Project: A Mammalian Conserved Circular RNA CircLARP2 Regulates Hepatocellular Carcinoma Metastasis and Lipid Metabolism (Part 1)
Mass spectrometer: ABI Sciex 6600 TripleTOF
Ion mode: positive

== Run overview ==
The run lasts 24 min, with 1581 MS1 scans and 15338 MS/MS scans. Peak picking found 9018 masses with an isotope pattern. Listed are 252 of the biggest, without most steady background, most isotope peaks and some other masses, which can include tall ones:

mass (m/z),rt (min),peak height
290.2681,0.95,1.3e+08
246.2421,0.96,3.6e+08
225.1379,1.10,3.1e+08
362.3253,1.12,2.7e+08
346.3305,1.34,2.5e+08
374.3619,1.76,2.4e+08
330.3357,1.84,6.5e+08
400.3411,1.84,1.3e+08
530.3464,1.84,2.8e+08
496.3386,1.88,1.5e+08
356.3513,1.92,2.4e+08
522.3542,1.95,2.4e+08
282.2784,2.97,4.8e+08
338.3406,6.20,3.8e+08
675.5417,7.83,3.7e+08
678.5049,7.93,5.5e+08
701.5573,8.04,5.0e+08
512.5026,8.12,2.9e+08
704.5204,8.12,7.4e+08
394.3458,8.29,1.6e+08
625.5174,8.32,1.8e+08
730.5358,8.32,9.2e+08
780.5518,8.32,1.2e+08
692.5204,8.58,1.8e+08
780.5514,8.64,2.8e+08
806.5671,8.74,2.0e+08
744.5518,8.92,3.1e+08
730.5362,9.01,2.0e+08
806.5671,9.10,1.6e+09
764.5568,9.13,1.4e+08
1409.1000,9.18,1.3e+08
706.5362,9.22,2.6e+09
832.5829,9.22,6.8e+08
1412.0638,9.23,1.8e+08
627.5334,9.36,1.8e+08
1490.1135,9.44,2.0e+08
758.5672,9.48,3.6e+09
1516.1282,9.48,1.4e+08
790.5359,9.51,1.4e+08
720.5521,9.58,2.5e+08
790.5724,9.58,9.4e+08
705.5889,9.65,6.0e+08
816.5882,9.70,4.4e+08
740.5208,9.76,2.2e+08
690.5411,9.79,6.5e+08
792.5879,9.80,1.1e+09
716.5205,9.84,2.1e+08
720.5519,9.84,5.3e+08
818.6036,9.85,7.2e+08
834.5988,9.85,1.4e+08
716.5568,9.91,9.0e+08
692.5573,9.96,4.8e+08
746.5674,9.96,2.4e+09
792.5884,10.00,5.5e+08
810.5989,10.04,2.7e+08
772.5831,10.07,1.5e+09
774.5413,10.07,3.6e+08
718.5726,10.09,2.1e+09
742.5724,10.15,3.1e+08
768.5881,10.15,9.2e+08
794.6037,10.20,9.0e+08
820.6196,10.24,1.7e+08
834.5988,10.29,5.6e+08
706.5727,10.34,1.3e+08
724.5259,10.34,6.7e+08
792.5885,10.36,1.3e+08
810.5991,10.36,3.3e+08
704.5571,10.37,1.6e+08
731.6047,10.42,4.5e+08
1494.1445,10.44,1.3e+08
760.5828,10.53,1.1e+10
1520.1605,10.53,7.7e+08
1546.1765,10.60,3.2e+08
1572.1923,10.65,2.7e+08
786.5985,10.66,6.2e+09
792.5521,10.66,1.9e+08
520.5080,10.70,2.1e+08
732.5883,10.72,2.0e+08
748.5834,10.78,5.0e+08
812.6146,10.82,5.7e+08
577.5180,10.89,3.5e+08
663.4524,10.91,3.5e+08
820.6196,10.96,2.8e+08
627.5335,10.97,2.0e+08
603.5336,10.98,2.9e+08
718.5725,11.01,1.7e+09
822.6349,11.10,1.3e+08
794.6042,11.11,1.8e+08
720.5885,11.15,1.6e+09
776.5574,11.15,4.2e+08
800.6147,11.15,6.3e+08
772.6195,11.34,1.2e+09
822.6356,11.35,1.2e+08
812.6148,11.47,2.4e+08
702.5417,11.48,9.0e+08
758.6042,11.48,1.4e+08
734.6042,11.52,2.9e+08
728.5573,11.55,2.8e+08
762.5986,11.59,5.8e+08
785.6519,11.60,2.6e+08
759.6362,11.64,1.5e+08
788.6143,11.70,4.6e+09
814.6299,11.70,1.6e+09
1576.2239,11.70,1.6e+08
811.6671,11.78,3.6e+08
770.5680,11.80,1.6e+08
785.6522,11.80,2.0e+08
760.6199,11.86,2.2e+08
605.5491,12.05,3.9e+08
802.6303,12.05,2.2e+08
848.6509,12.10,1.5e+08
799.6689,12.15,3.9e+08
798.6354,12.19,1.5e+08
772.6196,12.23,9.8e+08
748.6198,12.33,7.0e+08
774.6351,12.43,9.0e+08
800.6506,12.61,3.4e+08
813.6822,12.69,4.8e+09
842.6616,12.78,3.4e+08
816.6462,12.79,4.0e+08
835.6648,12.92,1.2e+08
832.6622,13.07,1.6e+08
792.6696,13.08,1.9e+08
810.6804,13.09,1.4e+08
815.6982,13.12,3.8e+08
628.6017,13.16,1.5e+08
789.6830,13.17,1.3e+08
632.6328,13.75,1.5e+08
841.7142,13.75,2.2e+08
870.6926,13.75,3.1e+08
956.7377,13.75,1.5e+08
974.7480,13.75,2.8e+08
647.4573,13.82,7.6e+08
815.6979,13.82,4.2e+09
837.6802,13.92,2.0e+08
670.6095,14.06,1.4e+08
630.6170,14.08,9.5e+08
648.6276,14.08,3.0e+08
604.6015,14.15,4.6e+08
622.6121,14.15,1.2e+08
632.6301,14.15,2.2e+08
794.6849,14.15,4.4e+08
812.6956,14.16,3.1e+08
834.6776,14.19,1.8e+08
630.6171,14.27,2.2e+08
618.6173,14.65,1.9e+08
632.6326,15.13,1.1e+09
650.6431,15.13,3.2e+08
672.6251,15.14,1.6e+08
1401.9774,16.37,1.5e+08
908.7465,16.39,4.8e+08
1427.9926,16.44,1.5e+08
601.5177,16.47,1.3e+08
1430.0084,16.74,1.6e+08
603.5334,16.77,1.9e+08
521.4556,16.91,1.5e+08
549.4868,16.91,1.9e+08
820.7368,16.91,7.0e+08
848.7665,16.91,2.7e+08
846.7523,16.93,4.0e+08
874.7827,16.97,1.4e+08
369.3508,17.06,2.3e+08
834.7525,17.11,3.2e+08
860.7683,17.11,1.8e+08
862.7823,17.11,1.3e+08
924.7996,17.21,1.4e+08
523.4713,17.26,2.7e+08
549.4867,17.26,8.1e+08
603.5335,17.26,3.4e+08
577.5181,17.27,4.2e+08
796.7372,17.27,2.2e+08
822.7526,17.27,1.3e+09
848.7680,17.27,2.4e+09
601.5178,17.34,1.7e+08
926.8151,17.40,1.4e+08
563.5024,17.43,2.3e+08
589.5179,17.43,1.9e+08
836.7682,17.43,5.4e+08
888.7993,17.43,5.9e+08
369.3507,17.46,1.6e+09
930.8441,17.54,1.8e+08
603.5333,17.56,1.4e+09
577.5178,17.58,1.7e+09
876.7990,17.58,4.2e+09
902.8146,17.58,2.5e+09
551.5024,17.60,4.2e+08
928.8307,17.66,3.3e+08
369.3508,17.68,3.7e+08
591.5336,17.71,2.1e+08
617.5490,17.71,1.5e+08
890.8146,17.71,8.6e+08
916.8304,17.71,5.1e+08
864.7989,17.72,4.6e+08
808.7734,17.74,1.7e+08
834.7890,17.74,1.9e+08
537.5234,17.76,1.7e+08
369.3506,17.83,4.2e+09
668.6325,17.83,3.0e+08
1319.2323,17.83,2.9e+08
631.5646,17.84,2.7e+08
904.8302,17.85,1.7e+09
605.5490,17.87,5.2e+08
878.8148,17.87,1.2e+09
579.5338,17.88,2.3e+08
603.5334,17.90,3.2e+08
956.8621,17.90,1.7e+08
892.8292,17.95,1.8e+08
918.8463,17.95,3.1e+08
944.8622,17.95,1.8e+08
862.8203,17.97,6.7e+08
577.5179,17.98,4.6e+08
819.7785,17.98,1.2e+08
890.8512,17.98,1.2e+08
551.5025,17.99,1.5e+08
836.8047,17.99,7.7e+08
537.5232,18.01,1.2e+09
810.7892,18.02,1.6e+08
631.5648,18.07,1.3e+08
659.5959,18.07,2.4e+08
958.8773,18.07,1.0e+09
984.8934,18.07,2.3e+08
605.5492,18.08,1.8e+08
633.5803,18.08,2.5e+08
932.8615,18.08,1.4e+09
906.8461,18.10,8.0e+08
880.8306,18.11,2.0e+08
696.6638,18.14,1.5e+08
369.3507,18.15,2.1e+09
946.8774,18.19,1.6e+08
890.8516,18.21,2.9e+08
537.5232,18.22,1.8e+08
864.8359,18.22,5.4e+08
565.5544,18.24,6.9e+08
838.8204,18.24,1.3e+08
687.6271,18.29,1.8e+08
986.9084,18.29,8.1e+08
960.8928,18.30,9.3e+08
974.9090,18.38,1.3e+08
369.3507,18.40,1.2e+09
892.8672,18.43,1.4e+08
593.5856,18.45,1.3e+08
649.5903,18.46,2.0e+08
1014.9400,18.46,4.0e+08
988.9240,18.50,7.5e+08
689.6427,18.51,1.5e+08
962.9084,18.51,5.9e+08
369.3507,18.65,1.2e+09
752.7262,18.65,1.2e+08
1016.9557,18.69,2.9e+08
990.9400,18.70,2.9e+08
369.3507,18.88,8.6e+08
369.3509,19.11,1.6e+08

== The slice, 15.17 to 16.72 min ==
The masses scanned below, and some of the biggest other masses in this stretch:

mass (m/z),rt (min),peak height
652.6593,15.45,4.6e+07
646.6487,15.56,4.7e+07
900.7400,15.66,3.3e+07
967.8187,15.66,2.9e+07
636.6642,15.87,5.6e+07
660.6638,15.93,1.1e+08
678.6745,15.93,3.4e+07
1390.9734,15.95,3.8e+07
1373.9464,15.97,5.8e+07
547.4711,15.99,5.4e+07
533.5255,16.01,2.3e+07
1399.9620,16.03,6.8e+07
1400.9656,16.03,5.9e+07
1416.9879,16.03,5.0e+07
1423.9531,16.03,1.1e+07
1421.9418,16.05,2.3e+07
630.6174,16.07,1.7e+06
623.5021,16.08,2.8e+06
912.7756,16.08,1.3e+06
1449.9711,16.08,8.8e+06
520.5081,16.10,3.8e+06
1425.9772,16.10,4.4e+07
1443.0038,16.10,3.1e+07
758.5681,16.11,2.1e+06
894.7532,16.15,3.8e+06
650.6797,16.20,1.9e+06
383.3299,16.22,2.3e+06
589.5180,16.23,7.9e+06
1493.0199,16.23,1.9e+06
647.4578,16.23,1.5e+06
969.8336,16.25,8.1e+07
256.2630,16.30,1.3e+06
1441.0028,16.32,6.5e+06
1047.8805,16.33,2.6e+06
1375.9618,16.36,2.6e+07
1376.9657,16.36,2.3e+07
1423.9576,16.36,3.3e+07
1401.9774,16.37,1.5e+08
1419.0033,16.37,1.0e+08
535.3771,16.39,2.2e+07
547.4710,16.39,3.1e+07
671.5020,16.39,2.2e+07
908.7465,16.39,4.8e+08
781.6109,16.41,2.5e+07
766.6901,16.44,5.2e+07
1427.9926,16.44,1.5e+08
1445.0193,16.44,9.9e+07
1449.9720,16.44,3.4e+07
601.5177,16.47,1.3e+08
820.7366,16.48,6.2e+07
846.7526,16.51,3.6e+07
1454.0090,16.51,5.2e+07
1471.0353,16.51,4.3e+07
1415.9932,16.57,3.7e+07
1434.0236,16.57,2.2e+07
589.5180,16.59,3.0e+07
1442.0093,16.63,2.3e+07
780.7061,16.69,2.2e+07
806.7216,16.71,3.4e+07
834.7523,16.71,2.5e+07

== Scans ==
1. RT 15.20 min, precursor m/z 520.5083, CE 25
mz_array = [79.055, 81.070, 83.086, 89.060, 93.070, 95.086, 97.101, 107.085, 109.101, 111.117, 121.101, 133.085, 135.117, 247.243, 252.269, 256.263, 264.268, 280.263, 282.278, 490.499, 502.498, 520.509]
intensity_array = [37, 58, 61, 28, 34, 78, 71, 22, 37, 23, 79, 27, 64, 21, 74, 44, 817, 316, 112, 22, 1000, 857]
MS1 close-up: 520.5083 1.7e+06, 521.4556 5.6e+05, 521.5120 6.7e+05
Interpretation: The fragments point to ceramide: Cer 18:1;O2/16:0, C34H67NO3, [M+H-H2O]+. Double-bond positions are not determined.
Peak assignments:
- 81.070 C6H9+
- 83.086 C6H11+
- 95.086 C7H11+
- 97.101 C7H13+
- 121.101 C9H13+
- 135.117 C10H15+
- 252.269 C17H34N+
- 264.268 C18H34N+
- 280.263 C18H34NO+
- 502.498 C34H64NO+ loss of H2O
- 520.509 C34H66NO2+ precursor

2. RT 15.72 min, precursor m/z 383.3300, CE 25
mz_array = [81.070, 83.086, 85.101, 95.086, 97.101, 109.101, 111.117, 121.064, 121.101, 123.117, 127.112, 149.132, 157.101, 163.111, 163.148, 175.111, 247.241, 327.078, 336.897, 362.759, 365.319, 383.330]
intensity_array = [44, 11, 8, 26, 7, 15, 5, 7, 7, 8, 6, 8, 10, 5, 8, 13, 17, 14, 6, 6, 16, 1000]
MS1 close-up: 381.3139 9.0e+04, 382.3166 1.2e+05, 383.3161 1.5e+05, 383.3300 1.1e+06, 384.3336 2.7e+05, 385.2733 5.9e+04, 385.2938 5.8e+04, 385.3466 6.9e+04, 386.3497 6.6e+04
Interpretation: The ion is C27H43O+. (p = 1.00). Likely class: Steroids and steroid derivatives.
Peak assignments:
- 81.070 C6H9+
- 83.086 C6H11+
- 85.101 C6H13+
- 95.086 C7H11+
- 97.101 C7H13+
- 109.101 C8H13+
- 111.117 C8H15+
- 121.064 C8H9O+
- 121.101 C9H13+
- 123.117 C9H15+
- 127.112 C8H15O+
- 149.132 C11H17+
- 157.101 C12H13+
- 163.111 C11H15O+
- 163.148 C12H19+
- 175.111 C12H15O+
- 247.241 C18H31+ loss of C9H12O
- 383.330 C27H43O+ precursor
Structure candidates, most likely first:
- 0.14 3,5-cholestadien-7-one, CC(C)CCCC(C)C1CCC2C3C(=O)C=C4C=CCCC4(C)C3CCC12C as [M+H]+
- 0.14 Cholest-4,6-Dien-3-One, CC(C)CCCC(C)C1CCC2C3C=CC4=CC(=O)CCC4(C)C3CCC12C as [M+H]+
- 0.04 CC(C)CCCC(C)C1CCC2C3C(C=O)=C4C=CCCC4(C)C3CCC12C as [M+H]+
- 0.04 7-Oxocholesterol, CC(C)CCCC(C)C1CCC2C3C(=O)C=C4CC(O)CCC4(C)C3CCC12C as [M+H-H2O]+
- 0.64 other

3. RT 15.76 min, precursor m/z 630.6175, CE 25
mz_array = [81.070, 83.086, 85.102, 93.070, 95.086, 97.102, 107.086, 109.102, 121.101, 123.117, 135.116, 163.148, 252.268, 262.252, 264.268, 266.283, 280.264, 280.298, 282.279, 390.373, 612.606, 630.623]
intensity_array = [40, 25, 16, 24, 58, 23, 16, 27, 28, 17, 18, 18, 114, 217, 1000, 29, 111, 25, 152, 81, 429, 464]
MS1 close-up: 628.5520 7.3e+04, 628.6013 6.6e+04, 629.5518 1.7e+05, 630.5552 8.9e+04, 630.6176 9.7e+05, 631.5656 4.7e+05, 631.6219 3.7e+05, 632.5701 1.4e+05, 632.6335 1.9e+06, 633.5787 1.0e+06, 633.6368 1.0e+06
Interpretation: Lipid: Cer 18:1;O2/24:1 (C42H81NO3, [M+H-H2O]+). Double-bond positions are not determined.
Peak assignments:
- 81.070 C6H9+
- 95.086 C7H11+
- 252.268 C17H34N+
- 262.252 C18H32N+
- 264.268 C18H34N+
- 280.264 C18H34NO+
- 282.279 C18H36NO+
- 390.373 C26H48NO+
- 630.623 C42H80NO2+ precursor

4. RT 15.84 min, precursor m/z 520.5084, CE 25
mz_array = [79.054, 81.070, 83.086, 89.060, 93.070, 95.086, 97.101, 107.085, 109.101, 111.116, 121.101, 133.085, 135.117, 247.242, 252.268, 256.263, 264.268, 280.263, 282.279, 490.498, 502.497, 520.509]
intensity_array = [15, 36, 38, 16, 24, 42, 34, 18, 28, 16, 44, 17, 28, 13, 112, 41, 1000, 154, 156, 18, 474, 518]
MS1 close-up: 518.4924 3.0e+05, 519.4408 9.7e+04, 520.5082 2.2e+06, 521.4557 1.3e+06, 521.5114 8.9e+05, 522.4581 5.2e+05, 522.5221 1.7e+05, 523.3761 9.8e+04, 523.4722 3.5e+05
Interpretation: Lipid: Cer 18:1;O2/16:0 (C34H67NO3, [M+H-H2O]+). Double-bond positions are not determined.
Peak assignments:
- 95.086 C7H11+
- 121.101 C9H13+
- 252.268 C17H34N+
- 256.263 C16H34NO+
- 264.268 C18H34N+
- 280.263 C18H34NO+
- 282.279 C18H36NO+
- 502.497 C34H64NO+ loss of H2O
- 520.509 C34H66NO2+ precursor

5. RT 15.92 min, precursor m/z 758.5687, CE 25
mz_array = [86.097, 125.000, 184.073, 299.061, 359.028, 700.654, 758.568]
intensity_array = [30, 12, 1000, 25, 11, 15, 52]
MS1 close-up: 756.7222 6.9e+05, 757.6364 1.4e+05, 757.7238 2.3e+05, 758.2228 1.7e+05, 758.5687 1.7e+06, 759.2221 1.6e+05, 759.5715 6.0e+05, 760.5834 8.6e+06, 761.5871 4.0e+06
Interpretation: PC 34:2, C42H80NO8P, [M+H]+; phosphatidylcholine by its class-specific fragments. Sum composition; the individual chains are not resolved.
Peak assignments:
- 184.073 C5H15NO4P+
- 758.568 C42H81NO8P+ precursor

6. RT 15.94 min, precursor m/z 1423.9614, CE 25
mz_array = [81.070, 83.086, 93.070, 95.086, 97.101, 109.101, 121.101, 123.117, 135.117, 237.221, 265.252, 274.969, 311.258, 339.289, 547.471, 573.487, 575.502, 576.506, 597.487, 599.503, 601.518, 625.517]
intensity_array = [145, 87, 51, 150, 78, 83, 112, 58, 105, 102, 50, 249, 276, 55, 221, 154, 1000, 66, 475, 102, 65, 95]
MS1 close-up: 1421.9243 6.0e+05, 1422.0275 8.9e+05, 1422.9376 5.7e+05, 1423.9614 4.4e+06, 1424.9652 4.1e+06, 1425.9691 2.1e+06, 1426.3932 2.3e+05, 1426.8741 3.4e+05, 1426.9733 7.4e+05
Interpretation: Ion formula probably C79H141O17P2+. Much of the strong signal is not assigned to this ion.

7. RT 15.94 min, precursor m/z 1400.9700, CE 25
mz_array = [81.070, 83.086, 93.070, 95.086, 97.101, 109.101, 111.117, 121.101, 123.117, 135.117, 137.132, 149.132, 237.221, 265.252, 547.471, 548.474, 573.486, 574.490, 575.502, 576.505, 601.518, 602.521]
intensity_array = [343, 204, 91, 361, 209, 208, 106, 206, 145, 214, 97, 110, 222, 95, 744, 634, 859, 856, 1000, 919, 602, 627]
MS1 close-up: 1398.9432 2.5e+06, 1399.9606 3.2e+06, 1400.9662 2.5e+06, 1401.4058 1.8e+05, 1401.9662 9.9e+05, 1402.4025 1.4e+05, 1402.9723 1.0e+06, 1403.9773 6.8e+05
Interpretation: Ion formula probably C77H141O17P2+. The selected precursor is its M+1 isotope peak.

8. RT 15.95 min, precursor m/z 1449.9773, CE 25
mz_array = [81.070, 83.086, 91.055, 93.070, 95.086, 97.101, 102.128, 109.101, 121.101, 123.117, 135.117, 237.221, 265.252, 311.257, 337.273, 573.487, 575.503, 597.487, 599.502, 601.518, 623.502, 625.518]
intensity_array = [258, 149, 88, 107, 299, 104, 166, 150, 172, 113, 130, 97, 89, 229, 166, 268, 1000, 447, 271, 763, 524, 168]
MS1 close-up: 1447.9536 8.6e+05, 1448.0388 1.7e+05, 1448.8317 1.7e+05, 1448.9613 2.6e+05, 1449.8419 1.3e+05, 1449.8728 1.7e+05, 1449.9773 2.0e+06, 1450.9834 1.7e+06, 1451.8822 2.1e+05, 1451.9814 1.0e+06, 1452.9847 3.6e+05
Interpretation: Ion formula probably C79H144NaO17P2+. This ion alone may not settle the call. Much of the strong signal is not assigned to this ion.

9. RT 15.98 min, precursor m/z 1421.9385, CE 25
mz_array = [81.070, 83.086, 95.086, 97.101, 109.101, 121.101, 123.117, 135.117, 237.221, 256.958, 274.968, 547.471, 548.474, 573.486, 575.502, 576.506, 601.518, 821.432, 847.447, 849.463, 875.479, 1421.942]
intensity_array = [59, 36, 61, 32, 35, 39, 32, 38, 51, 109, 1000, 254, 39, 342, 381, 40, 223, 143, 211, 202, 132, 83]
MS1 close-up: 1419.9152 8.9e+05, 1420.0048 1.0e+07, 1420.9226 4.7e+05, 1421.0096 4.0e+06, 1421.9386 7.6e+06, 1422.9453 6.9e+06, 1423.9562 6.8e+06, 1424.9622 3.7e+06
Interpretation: Ion formula probably C77H140NaO17P2+. This ion alone may not settle the call. Much of the strong signal is not assigned to this ion.

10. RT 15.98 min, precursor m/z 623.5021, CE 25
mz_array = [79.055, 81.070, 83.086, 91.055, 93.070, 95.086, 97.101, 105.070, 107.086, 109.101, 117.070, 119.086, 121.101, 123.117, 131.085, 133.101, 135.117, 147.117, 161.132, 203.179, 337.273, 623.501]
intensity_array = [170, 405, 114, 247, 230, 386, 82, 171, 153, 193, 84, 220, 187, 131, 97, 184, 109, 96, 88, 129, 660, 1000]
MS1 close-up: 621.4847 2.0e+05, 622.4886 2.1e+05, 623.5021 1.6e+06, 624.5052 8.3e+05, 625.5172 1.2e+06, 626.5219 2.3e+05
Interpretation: The ion is C41H67O4+. (p = 0.93).
Peak assignments:
- 79.055 C6H7+
- 81.070 C6H9+
- 83.086 C6H11+
- 91.055 C7H7+
- 93.070 C7H9+
- 95.086 C7H11+
- 97.101 C7H13+
- 105.070 C8H9+
- 107.086 C8H11+
- 109.101 C8H13+
- 117.070 C9H9+
- 119.086 C9H11+
- 121.101 C9H13+
- 123.117 C9H15+
- 131.085 C10H11+
- 133.101 C10H13+
- 135.117 C10H15+
- 147.117 C11H15+
- 161.132 C12H17+
- 203.179 C15H23+
- 623.501 C41H67O4+ precursor

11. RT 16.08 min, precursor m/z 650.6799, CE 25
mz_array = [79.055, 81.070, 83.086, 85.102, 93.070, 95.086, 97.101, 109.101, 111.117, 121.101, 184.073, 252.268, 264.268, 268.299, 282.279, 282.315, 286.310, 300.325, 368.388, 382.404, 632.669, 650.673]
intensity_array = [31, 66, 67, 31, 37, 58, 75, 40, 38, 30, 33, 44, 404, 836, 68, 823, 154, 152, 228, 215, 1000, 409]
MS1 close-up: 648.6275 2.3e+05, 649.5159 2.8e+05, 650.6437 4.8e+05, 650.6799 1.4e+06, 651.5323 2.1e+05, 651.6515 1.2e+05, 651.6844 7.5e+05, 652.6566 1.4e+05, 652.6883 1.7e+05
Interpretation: C43H88NO2+; most likely C43H87NO2 as [M+H]+. No structure assigned.

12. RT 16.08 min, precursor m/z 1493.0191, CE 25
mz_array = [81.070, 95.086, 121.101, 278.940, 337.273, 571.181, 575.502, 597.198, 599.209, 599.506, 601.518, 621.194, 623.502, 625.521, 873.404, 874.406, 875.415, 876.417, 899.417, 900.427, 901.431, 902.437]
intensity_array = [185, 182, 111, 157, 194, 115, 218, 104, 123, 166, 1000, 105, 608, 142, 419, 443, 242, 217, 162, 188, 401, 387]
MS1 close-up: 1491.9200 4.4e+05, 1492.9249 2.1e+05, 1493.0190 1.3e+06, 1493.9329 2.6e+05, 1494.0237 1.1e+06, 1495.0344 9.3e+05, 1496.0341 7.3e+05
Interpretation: Ion formula probably C81H149NNaO17P2+. This ion alone may not settle the call. Much of the strong signal is not assigned to this ion.

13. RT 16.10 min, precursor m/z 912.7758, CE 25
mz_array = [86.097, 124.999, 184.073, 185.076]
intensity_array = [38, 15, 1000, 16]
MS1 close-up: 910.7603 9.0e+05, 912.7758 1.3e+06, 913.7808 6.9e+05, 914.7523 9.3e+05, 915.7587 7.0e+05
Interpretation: C54H107NO7P+; most likely C54H106NO7P as [M+H]+. No structure assigned. (p = 0.86).
Peak assignments:
- 184.073 C5H15NO4P+

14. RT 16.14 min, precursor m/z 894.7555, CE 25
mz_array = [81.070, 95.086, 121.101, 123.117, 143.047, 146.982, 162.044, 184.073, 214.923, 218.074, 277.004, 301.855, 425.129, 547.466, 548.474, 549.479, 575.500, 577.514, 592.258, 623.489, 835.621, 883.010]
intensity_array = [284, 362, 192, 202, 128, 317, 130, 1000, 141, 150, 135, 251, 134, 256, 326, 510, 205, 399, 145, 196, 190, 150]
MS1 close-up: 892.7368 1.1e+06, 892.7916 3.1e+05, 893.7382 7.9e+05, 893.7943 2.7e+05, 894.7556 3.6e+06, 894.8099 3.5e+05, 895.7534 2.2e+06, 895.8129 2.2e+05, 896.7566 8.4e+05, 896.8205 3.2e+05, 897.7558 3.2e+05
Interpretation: Fragments with one fitting formula: 123.117 C9H15+, 95.086 C7H11+, 81.070 C6H9+. Formula: undetermined. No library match.

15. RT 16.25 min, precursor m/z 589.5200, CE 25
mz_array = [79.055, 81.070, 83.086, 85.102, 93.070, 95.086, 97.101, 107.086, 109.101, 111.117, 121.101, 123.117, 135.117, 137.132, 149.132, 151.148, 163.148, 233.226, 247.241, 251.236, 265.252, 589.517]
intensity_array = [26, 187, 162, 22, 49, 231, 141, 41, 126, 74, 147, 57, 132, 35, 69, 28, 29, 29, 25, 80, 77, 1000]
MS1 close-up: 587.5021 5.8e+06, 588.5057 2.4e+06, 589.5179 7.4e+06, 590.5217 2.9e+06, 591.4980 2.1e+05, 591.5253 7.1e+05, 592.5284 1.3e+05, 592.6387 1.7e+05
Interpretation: Ion formula probably C38H69O4+.
Peak assignments:
- 79.055 C6H7+
- 81.070 C6H9+
- 83.086 C6H11+
- 85.102 C6H13+
- 93.070 C7H9+
- 95.086 C7H11+
- 97.101 C7H13+
- 107.086 C8H11+
- 109.101 C8H13+
- 111.117 C8H15+
- 121.101 C9H13+
- 123.117 C9H15+
- 135.117 C10H15+
- 137.132 C10H17+
- 149.132 C11H17+
- 151.148 C11H19+
- 163.148 C12H19+
- 233.226 C17H29+
- 251.236 C17H31O+
- 589.517 C38H69O4+ precursor

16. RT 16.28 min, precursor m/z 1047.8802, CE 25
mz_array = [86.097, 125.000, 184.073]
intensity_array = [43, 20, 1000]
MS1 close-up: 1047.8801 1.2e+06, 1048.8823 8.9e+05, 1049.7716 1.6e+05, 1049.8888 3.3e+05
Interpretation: Likely the lipid SM 58:5;O3 (C63H119N2O7P, [M+H]+). (p = 0.72).
Peak assignments:
- 86.097 C5H12N+
- 184.073 C5H15NO4P+

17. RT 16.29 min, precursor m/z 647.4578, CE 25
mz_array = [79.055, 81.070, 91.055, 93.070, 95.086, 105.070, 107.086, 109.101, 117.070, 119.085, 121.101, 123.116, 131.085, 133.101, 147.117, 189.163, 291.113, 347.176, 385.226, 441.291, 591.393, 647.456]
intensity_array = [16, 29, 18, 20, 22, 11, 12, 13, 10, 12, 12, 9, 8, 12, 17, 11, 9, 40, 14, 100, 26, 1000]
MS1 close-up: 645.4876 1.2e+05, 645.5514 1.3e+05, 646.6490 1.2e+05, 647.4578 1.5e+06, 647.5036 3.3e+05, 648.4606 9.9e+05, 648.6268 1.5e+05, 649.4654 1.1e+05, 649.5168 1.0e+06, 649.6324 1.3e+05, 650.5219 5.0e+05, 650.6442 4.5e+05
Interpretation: C42H64O3P+; most likely C42H63O3P as [M+H]+. No structure assigned. (p = 0.87).
Peak assignments:
- 79.055 C6H7+
- 81.070 C6H9+
- 91.055 C7H7+
- 93.070 C7H9+
- 95.086 C7H11+
- 105.070 C8H9+
- 107.086 C8H11+
- 109.101 C8H13+
- 117.070 C9H9+
- 119.085 C9H11+
- 121.101 C9H13+
- 123.116 C9H15+
- 131.085 C10H11+
- 133.101 C10H13+
- 147.117 C11H15+
- 647.456 C42H64O3P+ precursor
Structure candidates for C42H63O3P [M+H]+, most likely first:
- 0.19 Irgafos 168, CC(C)(C)c1ccc(OP(Oc2ccc(C(C)(C)C)cc2C(C)(C)C)Oc2ccc(C(C)(C)C)cc2C(C)(C)C)c(C(C)(C)C)c1
- 0.03 tris(3,5-ditert-butylphenyl) phosphite, CC(C)(C)c1cc(OP(Oc2cc(C(C)(C)C)cc(C(C)(C)C)c2)Oc2cc(C(C)(C)C)cc(C(C)(C)C)c2)cc(C(C)(C)C)c1
- 0.78 other

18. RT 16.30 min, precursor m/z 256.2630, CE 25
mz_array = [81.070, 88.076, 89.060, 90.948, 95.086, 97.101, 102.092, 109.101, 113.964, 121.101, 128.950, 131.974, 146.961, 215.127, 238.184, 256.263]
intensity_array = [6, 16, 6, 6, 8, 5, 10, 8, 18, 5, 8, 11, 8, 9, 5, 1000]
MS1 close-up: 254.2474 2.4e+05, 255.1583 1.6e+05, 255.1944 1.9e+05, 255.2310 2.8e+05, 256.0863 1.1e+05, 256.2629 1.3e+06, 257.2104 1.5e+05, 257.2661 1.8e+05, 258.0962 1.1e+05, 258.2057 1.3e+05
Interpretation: C16H34NO+; most likely C16H33NO as [M+H]+. No structure assigned.

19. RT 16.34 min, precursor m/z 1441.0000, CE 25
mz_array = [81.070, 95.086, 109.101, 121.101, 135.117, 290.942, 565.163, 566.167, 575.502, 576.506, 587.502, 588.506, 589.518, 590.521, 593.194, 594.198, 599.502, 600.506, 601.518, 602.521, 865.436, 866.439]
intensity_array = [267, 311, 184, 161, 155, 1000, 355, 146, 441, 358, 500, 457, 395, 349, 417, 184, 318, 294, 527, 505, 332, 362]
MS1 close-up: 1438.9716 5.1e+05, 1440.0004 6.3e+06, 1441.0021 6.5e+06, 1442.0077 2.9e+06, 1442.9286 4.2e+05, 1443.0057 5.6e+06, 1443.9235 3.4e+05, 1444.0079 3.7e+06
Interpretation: Fragments with one fitting formula: 135.117 C10H15+, 121.101 C9H13+, 109.101 C8H13+, 95.086 C7H11+, 81.070 C6H9+. Formula: undetermined. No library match.

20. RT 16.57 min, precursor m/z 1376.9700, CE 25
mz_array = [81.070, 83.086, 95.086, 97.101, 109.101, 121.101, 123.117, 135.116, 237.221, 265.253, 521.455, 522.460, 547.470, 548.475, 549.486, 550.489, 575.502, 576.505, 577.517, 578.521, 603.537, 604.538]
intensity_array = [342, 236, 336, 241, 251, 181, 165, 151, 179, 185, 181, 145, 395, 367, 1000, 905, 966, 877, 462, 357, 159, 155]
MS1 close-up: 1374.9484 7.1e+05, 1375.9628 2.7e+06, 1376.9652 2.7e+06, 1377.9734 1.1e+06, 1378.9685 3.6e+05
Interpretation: Ion formula probably C75H141O17P2+. The selected precursor is its M+1 isotope peak.

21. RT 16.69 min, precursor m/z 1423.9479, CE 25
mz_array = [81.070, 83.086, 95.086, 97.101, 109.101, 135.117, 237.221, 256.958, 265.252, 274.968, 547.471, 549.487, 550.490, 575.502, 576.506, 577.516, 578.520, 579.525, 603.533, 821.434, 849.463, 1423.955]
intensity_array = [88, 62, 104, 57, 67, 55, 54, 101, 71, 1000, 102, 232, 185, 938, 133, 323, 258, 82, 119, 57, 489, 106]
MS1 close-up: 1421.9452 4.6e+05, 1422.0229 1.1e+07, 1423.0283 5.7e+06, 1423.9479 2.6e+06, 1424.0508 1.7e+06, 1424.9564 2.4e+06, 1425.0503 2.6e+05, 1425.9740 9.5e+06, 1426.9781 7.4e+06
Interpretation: Fragments with one fitting formula: 135.117 C10H15+, 109.101 C8H13+, 97.101 C7H13+, 95.086 C7H11+, 83.086 C6H11+, 81.070 C6H9+. Formula: undetermined. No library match.

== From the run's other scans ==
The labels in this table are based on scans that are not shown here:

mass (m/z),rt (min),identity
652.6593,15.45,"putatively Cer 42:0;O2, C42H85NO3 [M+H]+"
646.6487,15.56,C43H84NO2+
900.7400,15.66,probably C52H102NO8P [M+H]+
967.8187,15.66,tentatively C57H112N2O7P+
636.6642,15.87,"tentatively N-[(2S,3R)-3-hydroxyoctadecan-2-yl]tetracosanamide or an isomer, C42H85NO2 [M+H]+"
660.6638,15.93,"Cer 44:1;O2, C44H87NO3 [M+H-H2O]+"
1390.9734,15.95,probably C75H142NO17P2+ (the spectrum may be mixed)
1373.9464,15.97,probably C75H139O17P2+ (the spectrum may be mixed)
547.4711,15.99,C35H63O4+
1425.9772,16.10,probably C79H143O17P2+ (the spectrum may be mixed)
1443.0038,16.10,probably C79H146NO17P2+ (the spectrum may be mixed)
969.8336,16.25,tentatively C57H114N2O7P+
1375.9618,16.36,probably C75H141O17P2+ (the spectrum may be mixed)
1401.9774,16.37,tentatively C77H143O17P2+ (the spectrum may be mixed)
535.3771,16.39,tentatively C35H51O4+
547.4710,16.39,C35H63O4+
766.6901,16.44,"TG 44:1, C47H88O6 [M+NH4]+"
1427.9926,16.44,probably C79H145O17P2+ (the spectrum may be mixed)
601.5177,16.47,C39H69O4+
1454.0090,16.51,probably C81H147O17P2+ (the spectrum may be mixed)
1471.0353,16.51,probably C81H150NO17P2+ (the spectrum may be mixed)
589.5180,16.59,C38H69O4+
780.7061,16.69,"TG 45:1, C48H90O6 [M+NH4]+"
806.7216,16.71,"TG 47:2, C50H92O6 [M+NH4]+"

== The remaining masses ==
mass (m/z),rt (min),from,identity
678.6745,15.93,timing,probably [M+H]+ of the molecule that gives 660.6638 (Cer 44:1;O2)
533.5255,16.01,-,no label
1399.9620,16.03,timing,probably [M+H]+ of the molecule that gives 1421.9418 (tentatively C77H140O17P2)
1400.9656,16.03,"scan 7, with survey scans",probably an isotope peak of 1399.9620
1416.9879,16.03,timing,probably [M+NH4]+ of the molecule that gives 1421.9418 (tentatively C77H140O17P2)
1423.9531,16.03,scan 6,tentatively C79H141O17P2+ (the spectrum may be mixed)
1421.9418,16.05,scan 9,"tentatively C77H140NaO17P2+ (the spectrum may be mixed), which with 1399.9620 and 1416.9879 fits [M+Na]+ of C77H140O17P2"
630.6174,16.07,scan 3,"Cer 18:1;O2/24:1, C42H81NO3 [M+H-H2O]+"
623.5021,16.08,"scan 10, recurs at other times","C41H67O4+ (perhaps background, or a peak's tail)"
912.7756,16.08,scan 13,probably C54H106NO7P [M+H]+
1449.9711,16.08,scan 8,tentatively C79H144NaO17P2+ (the spectrum may be mixed)
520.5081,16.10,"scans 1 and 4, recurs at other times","Cer 18:1;O2/16:0, C34H67NO3 [M+H-H2O]+ (perhaps background, or a peak's tail)"
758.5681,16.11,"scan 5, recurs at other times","PC 34:2, C42H80NO8P [M+H]+ (perhaps background, or a peak's tail)"
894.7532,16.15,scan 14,no label
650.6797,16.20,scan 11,probably C43H87NO2 [M+H]+
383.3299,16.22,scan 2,C27H43O+
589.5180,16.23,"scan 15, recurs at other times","tentatively C38H69O4+ (perhaps background, or a peak's tail)"
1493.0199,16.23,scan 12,tentatively C81H149NNaO17P2+ (the spectrum may be mixed)
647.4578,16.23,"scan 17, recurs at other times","probably C42H63O3P [M+H]+ (perhaps background, or a peak's tail)"
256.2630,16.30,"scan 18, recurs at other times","probably C16H33NO [M+H]+ (perhaps background, or a peak's tail)"
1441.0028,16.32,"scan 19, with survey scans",probably an isotope peak of 1439.9980
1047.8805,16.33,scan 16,"likely SM 58:5;O3, C63H119N2O7P [M+H]+"
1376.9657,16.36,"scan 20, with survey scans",probably an isotope peak of 1375.9618
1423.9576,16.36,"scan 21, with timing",probably [M+Na]+ of the molecule that gives 1401.9774 (tentatively C77H142O17P2)
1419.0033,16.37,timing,probably [M+NH4]+ of the molecule that gives 1401.9774 (tentatively C77H142O17P2)
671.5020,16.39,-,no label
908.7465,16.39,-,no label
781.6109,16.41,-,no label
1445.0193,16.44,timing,probably [M+NH4]+ of the molecule that gives 1427.9926 (C79H144O17P2)
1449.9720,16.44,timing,probably [M+Na]+ of the molecule that gives 1427.9926 (C79H144O17P2)
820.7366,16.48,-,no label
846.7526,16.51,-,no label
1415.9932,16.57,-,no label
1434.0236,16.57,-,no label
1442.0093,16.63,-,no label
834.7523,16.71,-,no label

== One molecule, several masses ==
- At 15.93 min, 2 masses probably come from one molecule, Cer 44:1;O2 (C44H87NO3): 660.6638 [M+H-H2O]+ and 678.6745 [M+H]+.
- At 16.05 min, 3 masses probably come from one molecule, C77H140O17P2: 1421.9418 [M+Na]+, 1399.9620 [M+H]+ and 1416.9879 [M+NH4]+.
- At 16.37 min, 3 masses probably come from one molecule, C77H142O17P2: 1401.9774 [M+H]+, 1423.9576 [M+Na]+ and 1419.0033 [M+NH4]+.
- At 16.44 min, 3 masses probably come from one molecule, C79H144O17P2: 1427.9926 [M+H]+, 1449.9720 [M+Na]+ and 1445.0193 [M+NH4]+.